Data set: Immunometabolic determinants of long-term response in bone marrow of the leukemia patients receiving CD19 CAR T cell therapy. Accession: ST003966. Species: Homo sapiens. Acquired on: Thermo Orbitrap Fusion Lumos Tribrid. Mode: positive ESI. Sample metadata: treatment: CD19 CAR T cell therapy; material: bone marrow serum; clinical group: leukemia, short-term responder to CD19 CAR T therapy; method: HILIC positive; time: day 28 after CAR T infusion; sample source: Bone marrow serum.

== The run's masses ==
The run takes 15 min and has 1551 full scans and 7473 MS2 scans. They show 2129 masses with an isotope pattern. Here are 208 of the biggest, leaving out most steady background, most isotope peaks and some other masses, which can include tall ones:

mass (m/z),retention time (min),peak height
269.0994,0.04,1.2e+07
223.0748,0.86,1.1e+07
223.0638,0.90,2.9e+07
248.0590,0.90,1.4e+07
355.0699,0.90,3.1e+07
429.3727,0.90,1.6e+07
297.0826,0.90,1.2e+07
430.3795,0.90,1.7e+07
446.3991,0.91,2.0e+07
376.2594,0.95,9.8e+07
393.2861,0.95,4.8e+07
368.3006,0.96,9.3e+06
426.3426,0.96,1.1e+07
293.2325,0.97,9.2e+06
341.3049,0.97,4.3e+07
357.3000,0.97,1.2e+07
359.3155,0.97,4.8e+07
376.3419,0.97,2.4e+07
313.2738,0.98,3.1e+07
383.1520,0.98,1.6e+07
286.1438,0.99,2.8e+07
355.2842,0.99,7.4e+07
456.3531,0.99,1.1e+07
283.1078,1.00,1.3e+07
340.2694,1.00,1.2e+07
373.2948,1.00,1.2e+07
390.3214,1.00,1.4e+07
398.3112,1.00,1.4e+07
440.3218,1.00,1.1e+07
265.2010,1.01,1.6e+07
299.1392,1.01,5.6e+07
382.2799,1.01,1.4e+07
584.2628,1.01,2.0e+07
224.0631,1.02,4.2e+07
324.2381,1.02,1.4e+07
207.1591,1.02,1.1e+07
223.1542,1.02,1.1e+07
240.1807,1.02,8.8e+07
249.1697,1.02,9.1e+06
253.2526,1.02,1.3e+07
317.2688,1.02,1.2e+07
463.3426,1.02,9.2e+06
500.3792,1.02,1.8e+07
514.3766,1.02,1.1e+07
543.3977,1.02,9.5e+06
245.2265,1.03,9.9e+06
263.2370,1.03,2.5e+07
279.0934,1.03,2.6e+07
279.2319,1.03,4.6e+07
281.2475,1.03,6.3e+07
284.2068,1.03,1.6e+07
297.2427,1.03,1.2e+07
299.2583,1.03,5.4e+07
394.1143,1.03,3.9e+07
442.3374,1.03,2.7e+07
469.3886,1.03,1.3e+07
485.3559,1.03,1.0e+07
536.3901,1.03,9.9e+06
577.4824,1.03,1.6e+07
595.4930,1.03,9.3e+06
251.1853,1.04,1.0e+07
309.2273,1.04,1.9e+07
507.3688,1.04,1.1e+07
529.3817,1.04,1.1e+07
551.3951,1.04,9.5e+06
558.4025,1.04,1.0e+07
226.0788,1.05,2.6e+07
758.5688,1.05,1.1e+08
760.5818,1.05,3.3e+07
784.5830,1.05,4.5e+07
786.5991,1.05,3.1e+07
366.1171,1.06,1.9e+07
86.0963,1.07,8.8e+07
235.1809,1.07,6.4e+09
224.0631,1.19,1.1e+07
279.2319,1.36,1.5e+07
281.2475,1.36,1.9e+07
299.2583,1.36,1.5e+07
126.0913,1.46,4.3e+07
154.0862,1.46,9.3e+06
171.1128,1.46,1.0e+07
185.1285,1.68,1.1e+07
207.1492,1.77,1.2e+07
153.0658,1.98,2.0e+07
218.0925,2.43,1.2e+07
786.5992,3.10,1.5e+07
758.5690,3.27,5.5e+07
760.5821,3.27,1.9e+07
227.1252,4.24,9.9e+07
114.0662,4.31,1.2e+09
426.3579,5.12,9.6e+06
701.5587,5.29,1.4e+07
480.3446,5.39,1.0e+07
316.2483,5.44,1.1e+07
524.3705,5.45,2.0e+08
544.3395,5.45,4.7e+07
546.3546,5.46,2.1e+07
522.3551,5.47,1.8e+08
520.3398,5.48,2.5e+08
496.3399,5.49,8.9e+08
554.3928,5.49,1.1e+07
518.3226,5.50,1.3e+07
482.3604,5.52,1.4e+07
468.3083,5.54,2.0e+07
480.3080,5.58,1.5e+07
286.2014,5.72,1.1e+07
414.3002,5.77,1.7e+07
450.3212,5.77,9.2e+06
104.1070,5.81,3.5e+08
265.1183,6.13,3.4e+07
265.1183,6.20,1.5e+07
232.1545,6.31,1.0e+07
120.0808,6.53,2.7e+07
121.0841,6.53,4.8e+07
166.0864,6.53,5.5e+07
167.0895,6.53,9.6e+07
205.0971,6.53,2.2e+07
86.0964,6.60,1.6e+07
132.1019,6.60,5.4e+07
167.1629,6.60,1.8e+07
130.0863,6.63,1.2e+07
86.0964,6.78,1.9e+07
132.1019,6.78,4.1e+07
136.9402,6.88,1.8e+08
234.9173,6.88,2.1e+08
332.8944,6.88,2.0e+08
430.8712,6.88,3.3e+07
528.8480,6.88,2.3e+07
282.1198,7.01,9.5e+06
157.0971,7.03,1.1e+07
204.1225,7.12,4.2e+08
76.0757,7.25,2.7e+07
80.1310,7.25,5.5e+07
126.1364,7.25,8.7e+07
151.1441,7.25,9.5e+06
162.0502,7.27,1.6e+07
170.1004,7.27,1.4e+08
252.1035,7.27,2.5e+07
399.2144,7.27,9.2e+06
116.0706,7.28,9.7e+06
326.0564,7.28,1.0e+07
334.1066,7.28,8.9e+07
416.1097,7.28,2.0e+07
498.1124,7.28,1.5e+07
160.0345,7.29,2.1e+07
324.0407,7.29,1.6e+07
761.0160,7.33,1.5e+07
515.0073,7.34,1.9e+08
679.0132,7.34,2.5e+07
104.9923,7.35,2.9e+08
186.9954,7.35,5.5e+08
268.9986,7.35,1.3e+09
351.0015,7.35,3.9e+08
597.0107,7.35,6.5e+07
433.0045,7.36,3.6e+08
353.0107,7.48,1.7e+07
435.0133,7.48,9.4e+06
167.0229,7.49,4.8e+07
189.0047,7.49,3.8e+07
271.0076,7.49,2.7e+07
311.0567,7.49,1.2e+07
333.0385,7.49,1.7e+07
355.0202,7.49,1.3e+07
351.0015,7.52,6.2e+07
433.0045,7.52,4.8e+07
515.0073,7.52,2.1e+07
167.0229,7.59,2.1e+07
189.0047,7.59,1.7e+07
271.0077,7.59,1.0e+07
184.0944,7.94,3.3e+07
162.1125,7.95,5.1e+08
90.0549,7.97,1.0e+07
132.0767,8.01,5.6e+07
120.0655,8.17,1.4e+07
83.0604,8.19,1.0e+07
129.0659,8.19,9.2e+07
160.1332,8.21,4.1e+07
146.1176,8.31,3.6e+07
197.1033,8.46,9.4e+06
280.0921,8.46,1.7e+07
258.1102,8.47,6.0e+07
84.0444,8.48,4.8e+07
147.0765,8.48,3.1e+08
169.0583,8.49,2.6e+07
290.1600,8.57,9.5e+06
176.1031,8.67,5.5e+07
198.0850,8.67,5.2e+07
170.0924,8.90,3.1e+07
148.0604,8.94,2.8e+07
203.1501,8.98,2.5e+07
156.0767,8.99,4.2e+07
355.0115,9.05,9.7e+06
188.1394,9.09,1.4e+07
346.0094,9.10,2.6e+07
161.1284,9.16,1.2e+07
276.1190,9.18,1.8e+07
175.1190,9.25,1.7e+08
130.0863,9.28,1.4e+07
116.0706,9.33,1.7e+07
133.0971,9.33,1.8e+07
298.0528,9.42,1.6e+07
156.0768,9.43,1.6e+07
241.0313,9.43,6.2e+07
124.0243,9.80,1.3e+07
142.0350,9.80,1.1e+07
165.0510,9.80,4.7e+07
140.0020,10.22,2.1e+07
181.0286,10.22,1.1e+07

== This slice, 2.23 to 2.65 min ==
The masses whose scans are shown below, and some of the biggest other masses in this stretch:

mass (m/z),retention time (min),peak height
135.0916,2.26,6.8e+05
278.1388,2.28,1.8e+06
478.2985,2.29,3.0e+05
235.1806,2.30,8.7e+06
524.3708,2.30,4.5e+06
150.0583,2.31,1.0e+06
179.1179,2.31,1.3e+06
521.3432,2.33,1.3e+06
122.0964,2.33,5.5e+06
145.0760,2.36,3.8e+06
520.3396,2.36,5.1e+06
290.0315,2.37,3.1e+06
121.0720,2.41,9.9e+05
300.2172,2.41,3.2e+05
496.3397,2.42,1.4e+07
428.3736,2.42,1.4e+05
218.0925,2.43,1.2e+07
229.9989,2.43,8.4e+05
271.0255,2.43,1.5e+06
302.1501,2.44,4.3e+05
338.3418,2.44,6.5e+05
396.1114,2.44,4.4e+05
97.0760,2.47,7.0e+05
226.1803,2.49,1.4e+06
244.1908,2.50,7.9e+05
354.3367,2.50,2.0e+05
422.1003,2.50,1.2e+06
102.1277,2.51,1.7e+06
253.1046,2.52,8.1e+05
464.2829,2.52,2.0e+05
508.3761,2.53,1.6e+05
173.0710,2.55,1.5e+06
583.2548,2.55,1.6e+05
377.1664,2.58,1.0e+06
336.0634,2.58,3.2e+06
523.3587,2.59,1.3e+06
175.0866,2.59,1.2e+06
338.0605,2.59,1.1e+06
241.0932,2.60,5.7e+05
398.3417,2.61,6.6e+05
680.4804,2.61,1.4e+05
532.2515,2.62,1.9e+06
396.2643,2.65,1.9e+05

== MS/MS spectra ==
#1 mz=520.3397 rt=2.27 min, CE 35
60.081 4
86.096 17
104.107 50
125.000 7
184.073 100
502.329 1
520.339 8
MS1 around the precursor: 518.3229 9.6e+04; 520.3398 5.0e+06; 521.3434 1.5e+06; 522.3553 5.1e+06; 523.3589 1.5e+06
Fragments are those of a lysophosphatidylcholine. Mass fits LPC 18:2, C26H50NO7P, as [M+H]+.
Peaks: 86.096 C5H12N+; 104.107 C5H14NO+; 125.000 C2H6O4P+; 184.073 C5H15NO4P+; 520.339 C26H51NO7P+ (precursor)

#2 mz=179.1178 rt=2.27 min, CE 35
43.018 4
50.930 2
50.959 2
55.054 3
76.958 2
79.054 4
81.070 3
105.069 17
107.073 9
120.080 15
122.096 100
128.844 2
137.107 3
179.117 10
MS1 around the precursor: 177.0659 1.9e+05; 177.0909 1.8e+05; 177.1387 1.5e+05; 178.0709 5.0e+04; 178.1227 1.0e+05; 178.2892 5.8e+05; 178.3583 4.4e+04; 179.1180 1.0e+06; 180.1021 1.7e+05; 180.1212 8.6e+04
Composition C10H15N2O+; not identified further. Likely class: Benzene and substituted derivatives.
Peaks: 43.018 C2H3O+; 105.069 C8H9+; 120.080 C8H10N+; 122.096 C8H12N+; 179.117 C10H15N2O+ (precursor)

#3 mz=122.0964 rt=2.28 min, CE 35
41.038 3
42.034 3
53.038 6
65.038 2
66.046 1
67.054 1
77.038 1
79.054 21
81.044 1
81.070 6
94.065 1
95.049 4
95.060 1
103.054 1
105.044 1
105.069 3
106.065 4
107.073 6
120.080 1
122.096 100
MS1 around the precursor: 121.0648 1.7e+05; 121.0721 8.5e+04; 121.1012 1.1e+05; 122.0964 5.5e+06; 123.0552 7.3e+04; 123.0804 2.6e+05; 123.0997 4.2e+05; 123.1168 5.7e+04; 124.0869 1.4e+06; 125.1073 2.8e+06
Composition C8H12N+; not identified further. Likely class: Pyridines and derivatives. May be an in-source fragment.
Peaks: 41.038 C3H5+; 42.034 C2H4N+; 53.038 C4H5+; 65.038 C5H5+; 77.038 C6H5+; 79.054 C6H7+; 81.070 C6H9+; 105.069 C8H9+; 106.065 C7H8N+; 107.073 C7H9N+•; 122.096 C8H12N+ (precursor)

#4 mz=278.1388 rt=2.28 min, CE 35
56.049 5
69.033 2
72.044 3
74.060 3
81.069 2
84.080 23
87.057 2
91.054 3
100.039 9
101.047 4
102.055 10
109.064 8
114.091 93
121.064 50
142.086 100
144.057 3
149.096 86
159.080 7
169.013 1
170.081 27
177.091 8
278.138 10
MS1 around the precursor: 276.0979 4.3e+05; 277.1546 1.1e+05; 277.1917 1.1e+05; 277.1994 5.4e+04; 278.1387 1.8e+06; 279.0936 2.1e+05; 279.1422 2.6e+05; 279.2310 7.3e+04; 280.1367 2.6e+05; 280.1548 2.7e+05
Composition C15H20NO4+; not identified further. Likely class: Carboxylic acids and derivatives.
Peaks: 56.049 C3H6N+; 84.080 C5H10N+; 100.039 C4H6NO2+; 102.055 C4H8NO2+; 109.064 C7H9O+; 114.091 C6H12NO+; 121.064 C8H9O+; 142.086 C7H12NO2+; 149.096 C10H13O+; 159.080 C11H11O+; 170.081 C8H12NO3+; 177.091 C11H13O2+; 278.138 C15H20NO4+ (precursor)

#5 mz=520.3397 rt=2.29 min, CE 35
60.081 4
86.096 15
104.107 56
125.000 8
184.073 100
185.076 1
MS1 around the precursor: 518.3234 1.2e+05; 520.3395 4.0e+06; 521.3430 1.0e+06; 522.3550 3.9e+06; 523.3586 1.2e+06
lysophosphatidylcholine; LPC 18:2; C26H50NO7P; [M+H]+. Double-bond position and branching are not determined.
Peaks: 60.081 C3H10N+; 86.096 C5H12N+; 104.107 C5H14NO+; 125.000 C2H6O4P+; 184.073 C5H15NO4P+

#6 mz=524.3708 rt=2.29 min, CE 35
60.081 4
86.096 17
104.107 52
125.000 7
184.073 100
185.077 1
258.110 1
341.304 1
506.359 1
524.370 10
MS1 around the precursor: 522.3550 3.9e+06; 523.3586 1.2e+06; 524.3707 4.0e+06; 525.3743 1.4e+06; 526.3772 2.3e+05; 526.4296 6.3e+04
Fragments are those of a lysophosphatidylcholine. Mass fits LPC 18:0, C26H54NO7P, as [M+H]+.
Peaks: 86.096 C5H12N+; 104.107 C5H14NO+; 125.000 C2H6O4P+; 184.073 C5H15NO4P+; 524.370 C26H55NO7P+ (precursor)

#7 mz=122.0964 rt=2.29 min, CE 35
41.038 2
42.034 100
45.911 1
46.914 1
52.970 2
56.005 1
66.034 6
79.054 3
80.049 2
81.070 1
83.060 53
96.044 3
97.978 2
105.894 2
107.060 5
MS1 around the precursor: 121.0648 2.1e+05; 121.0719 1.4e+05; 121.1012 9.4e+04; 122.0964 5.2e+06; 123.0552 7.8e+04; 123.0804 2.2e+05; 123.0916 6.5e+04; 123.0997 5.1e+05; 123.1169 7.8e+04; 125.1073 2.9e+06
Composition C8H12N+; not identified further. May be an in-source fragment.
Peaks: 42.034 C2H4N+; 66.034 C4H4N+

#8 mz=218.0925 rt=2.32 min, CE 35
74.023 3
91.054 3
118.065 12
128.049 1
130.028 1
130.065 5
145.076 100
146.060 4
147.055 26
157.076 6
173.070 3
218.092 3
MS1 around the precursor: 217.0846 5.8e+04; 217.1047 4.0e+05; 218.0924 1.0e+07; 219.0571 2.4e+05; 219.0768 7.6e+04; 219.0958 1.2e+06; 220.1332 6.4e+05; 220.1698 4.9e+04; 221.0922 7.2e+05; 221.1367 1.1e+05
C11H12N3O2+; most likely C11H11N3O2 as [M+H]+. No structure assigned.
Peaks: 118.065 C8H8N+; 130.065 C9H8N+; 145.076 C9H9N2+; 147.055 C8H7N2O+; 157.076 C10H9N2+; 218.092 C11H12N3O2+ (precursor)

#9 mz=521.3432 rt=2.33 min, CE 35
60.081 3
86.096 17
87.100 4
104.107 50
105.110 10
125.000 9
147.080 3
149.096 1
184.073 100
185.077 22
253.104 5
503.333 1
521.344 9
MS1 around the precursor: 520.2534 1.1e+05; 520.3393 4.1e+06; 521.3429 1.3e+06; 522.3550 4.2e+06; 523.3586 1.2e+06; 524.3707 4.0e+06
Probably LPC 18:2, C26H50NO7P, as [M+H]+. The selected precursor is its M+1 isotope peak.

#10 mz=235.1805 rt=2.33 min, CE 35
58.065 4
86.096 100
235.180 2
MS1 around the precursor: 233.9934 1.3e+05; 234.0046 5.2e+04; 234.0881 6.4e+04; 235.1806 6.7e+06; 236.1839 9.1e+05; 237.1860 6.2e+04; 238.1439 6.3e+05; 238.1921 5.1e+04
C14H23N2O+; most likely C14H22N2O as [M+H]+. No structure assigned.
Peaks: 86.096 C5H12N+; 235.180 C14H23N2O+ (precursor)

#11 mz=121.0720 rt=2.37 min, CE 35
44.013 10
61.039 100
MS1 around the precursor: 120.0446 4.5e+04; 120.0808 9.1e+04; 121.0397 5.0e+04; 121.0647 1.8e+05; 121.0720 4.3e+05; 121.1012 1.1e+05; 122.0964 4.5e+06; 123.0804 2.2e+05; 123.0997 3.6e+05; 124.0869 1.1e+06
Composition C2H9N4O2+; not identified further.
Peaks: 44.013 CH2NO+

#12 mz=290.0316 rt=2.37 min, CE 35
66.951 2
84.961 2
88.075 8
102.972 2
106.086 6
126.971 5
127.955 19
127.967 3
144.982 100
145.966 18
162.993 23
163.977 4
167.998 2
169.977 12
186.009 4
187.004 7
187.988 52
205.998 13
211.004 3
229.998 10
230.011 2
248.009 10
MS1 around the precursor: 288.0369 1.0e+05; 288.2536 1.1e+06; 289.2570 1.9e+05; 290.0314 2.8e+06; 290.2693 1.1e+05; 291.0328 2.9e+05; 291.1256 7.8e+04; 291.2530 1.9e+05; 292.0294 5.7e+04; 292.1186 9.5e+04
Likely iron adduct ion: FeC9H16NO6+.

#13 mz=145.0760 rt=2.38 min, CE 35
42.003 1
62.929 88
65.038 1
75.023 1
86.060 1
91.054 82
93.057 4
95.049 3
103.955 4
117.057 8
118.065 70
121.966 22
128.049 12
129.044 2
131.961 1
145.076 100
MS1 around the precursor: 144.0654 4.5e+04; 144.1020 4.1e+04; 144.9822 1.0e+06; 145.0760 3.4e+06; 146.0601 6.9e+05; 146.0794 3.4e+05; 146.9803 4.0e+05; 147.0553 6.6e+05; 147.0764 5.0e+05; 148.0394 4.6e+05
Appears at about the same time as scan 8, which has this ion among its fragments, so it may be a piece broken off in the ion source. Going by this scan only: C9H9N2+; most likely C9H8N2 as [M+H]+. No structure assigned.
Peaks: 91.054 C7H7+; 118.065 C8H8N+; 128.049 C9H6N+; 145.076 C9H9N2+ (precursor)
Possible structures for C9H8N2 [M+H]+ (probability): 3-Aminoquinoline, Nc1cnc2ccccc2c1, p=0.25; 5-aminoisoquinoline, Nc1cccc2cnccc12, p=0.06; not listed, p=0.69

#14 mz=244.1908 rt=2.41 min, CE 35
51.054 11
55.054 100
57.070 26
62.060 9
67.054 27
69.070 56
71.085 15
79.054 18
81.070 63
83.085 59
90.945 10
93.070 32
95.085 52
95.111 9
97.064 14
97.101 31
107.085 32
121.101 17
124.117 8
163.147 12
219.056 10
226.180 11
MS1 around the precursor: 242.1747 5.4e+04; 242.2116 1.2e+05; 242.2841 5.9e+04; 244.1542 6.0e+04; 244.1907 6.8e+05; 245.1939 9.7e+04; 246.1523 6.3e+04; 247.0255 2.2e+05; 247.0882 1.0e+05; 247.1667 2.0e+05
C13H26NO3+; most likely C13H25NO3 as [M+H]+. No structure assigned.
Peaks: 55.054 C4H7+; 57.070 C4H9+; 62.060 C2H8NO+; 67.054 C5H7+; 69.070 C5H9+; 71.085 C5H11+; 79.054 C6H7+; 81.070 C6H9+; 83.085 C6H11+; 93.070 C7H9+; 95.085 C7H11+; 97.064 C6H9O+; 97.101 C7H13+; 107.085 C8H11+; 121.101 C9H13+; 163.147 C12H19+; 226.180 C13H24NO2+

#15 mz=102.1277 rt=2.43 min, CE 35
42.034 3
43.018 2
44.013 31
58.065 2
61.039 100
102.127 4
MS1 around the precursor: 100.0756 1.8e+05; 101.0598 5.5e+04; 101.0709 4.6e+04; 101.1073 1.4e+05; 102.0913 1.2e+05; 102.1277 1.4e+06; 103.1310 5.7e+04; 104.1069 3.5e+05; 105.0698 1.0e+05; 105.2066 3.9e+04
Best ion formula, uncertain: C6H16N+. Some main peaks are unassigned, so the spectrum may be mixed.

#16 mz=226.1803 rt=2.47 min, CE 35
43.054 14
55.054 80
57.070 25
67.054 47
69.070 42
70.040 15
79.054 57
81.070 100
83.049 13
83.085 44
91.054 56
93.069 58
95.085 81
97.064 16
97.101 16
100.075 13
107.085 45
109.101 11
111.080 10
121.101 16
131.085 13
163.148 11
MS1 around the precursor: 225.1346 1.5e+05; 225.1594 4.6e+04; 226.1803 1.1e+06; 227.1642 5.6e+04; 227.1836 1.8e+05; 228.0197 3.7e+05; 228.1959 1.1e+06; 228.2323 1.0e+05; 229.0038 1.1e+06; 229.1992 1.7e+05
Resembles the [M+H-H2O]+ spectrum of FA 13:1;O2 (m/z 227.1642); the precursor differs by +HN -O. Ion formula C13H24NO2+. The link is tentative.
Peaks: 55.054 C4H7+; 57.070 C4H9+; 67.054 C5H7+; 69.070 C5H9+; 79.054 C6H7+; 81.070 C6H9+; 83.049 C5H7O+; 83.085 C6H11+; 93.069 C7H9+; 95.085 C7H11+; 97.064 C6H9O+; 97.101 C7H13+; 100.075 C5H10NO+; 107.085 C8H11+; 109.101 C8H13+; 111.080 C7H11O+; 121.101 C9H13+; 163.148 C12H19+

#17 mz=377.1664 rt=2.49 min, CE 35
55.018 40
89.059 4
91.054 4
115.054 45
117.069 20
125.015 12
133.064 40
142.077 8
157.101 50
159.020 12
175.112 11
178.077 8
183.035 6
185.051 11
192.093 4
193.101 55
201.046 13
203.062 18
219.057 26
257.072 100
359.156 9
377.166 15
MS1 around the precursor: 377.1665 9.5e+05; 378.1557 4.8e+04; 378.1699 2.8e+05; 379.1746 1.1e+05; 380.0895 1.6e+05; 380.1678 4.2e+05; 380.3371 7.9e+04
Best ion formula, uncertain: C24H26O2P+.

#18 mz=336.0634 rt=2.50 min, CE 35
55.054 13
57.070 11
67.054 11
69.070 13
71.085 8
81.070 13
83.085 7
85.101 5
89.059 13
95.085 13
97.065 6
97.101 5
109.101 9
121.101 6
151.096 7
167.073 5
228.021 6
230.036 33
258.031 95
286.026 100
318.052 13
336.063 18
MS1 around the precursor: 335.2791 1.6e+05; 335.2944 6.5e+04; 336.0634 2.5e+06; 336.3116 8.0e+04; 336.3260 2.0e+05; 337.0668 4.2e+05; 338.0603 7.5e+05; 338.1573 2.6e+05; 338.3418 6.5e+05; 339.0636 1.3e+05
C16H15ClNO5+; most likely C16H14ClNO5 as [M+H]+. No structure assigned.
Peaks: 55.054 C4H7+; 57.070 C4H9+; 67.054 C5H7+; 69.070 C5H9+; 81.070 C6H9+; 83.085 C6H11+; 89.059 C4H9O2+; 95.085 C7H11+; 97.065 C6H9O+; 228.021 C13H7ClNO+; 230.036 C13H9ClNO+; 258.031 C14H9ClNO2+; 286.026 C15H9ClNO3+; 318.052 C16H13ClNO4+; 336.063 C16H15ClNO5+ (precursor)
Possible structures for C16H14ClNO5 [M+H]+ (probability): COC(=O)c1c(C)nc(CO)c(C(=O)O)c1-c1ccccc1Cl, p=0.36; COCC(=O)N(c1ccccc1O)c1cc(Cl)ccc1C(=O)O, p=0.03; not listed, p=0.61

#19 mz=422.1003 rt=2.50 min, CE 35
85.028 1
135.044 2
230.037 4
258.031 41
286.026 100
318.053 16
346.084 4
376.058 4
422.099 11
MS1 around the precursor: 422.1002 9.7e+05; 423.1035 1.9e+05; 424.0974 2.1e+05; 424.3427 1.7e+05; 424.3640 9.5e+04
O-Des[2-aminoethyl]-O-carboxymethyl dehydroamlodipine, CCOC(=O)c1c(COCC(=O)O)nc(C)c(C(=O)OC)c1-c1ccccc1Cl or a close isomer (C20H20ClNO7, [M+H]+). Likely class: Benzene and substituted derivatives.
Peaks: 258.031 C14H9ClNO2+; 286.026 C15H9ClNO3+; 318.053 C16H13ClNO4+; 422.099 C20H21ClNO7+ (precursor)
Possible structures for C20H20ClNO7 [M+H]+ (probability): O-Des[2-aminoethyl]-O-carboxymethyl dehydroamlodipine, CCOC(=O)c1c(COCC(=O)O)nc(C)c(C(=O)OC)c1-c1ccccc1Cl, p=0.47; not listed, p=0.53

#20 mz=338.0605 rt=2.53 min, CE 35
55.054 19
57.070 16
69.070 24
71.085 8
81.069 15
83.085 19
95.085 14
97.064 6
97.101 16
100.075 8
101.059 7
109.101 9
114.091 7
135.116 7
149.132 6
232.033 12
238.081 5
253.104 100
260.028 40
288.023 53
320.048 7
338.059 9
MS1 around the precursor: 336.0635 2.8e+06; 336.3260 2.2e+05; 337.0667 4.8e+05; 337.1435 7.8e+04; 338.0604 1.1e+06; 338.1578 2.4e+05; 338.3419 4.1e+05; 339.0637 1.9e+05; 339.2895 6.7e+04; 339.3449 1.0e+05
Composition C16H15ClNO5+; not identified further. The selected precursor is its M+2 isotope peak.

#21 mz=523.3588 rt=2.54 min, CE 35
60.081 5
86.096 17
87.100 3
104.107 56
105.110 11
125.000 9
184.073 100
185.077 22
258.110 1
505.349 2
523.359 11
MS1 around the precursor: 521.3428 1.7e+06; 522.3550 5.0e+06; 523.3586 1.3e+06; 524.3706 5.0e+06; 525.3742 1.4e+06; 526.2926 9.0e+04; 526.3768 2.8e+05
Composition C26H53NO7P+; not identified further. The selected precursor is its M+1 isotope peak.

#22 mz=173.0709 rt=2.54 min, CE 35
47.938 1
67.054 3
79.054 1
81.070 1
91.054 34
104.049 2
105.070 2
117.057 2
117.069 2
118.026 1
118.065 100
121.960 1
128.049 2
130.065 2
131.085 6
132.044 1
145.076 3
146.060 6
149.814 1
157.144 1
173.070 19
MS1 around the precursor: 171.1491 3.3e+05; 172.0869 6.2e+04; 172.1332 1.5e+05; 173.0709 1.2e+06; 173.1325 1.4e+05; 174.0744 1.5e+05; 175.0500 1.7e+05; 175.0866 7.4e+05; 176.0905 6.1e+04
Composition C10H9N2O+; not identified further.
Peaks: 91.054 C7H7+; 118.065 C8H8N+; 146.060 C9H8NO+; 173.070 C10H9N2O+ (precursor)

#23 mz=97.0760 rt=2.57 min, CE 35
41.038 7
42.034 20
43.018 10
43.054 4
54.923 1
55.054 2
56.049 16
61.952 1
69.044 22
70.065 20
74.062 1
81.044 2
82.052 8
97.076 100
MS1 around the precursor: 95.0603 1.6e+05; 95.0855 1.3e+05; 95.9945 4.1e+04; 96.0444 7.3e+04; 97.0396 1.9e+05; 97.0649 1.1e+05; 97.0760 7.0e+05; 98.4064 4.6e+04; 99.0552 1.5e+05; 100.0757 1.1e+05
Composition C5H9N2+; not identified further.
Peaks: 41.038 C3H5+; 42.034 C2H4N+; 43.054 C3H7+; 55.054 C4H7+; 56.049 C3H6N+; 69.044 C3H5N2+; 70.065 C4H8N+; 81.044 C4H5N2+; 97.076 C5H9N2+ (precursor)

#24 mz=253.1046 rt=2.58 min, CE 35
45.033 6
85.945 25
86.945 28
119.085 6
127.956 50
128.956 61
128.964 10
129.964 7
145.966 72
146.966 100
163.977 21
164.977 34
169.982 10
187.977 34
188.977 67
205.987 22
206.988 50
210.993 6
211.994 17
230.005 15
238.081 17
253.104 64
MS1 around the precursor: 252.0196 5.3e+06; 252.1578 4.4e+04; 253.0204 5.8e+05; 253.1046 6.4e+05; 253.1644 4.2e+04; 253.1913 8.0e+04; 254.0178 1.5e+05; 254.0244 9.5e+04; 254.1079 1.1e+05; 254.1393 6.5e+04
Low-mass fragments fit 45.033 C2H5O+. No confident formula. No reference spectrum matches. The spectrum may be mixed.

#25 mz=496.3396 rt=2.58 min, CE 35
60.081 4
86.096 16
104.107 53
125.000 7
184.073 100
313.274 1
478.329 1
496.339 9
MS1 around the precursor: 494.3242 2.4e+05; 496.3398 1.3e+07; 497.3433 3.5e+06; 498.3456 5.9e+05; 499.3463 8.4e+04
[M+H]+ of LPC 16:0, C24H50NO7P (rule-based lipid annotation).
Peaks: 86.096 C5H12N+; 104.107 C5H14NO+; 125.000 C2H6O4P+; 184.073 C5H15NO4P+; 496.339 C24H51NO7P+ (precursor)

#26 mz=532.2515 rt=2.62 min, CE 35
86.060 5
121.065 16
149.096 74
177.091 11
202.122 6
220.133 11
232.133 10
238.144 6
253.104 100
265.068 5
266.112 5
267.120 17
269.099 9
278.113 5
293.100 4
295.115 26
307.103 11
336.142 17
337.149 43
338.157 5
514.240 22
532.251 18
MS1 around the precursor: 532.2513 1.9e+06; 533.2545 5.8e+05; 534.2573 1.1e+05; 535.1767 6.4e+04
Precursor loses H2O to 514.240. Low-mass fragments fit 149.096 C10H13O+, 121.065 C8H9O+, 86.060 C4H8NO+. No confident formula. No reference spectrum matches.

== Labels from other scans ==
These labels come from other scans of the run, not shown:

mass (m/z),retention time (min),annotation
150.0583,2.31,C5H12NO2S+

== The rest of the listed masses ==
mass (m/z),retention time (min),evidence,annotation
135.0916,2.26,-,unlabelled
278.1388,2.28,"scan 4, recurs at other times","C15H20NO4+ (perhaps background, or a peak's tail)"
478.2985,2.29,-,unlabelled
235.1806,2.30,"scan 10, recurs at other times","probably C14H22N2O [M+H]+ (perhaps background, or a peak's tail)"
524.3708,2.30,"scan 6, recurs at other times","LPC 18:0, C26H54NO7P [M+H]+ (perhaps background, or a peak's tail)"
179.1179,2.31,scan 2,C10H15N2O+
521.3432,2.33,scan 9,perhaps an isotope peak of C26H51NO7P+
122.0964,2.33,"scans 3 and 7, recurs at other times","C8H12N+ (perhaps background, or a peak's tail)"
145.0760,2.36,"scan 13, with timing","C9H9N2+, probably an in-source fragment of the molecule that gives 218.0925 (C11H11N3O2)"
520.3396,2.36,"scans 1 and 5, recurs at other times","LPC 18:2, C26H50NO7P [M+H]+ (perhaps background, or a peak's tail)"
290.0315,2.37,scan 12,probably an iron adduct ion
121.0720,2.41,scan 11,C2H9N4O2+
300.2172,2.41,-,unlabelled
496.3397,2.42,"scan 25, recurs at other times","LPC 16:0, C24H50NO7P [M+H]+ (perhaps background, or a peak's tail)"
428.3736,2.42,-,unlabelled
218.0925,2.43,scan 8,probably C11H11N3O2 [M+H]+
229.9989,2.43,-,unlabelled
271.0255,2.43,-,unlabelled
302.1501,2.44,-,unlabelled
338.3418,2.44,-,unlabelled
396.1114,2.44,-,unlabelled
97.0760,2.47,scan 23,C5H9N2+
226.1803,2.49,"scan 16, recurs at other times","C13H24NO2+ (perhaps background, or a peak's tail)"
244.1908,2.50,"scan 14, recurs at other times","probably C13H25NO3 [M+H]+ (perhaps background, or a peak's tail)"
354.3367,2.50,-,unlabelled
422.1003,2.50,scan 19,"O-Des[2-aminoethyl]-O-carboxymethyl dehydroamlodipine or an isomer, C20H20ClNO7 [M+H]+"
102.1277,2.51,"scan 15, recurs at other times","tentatively C6H16N+ (the spectrum may be mixed) (perhaps background, or a peak's tail)"
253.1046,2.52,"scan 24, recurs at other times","unlabelled (perhaps background, or a peak's tail)"
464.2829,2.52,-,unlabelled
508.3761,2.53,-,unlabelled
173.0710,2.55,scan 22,C10H9N2O+
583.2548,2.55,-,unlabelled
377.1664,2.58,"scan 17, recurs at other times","tentatively C24H26O2P+ (perhaps background, or a peak's tail)"
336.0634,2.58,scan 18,probably C16H14ClNO5 [M+H]+
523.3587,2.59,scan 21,perhaps an isotope peak of C26H53NO7P+
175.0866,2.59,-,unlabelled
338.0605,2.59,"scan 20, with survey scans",probably an isotope peak of 336.0634
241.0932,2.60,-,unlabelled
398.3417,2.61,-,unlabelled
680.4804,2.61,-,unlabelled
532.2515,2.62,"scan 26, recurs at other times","unlabelled (perhaps background, or a peak's tail)"
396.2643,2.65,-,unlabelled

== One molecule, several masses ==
- At 2.43 min, 2 masses probably come from one molecule, C11H11N3O2: 218.0925 [M+H]+ and 145.0760 fragment.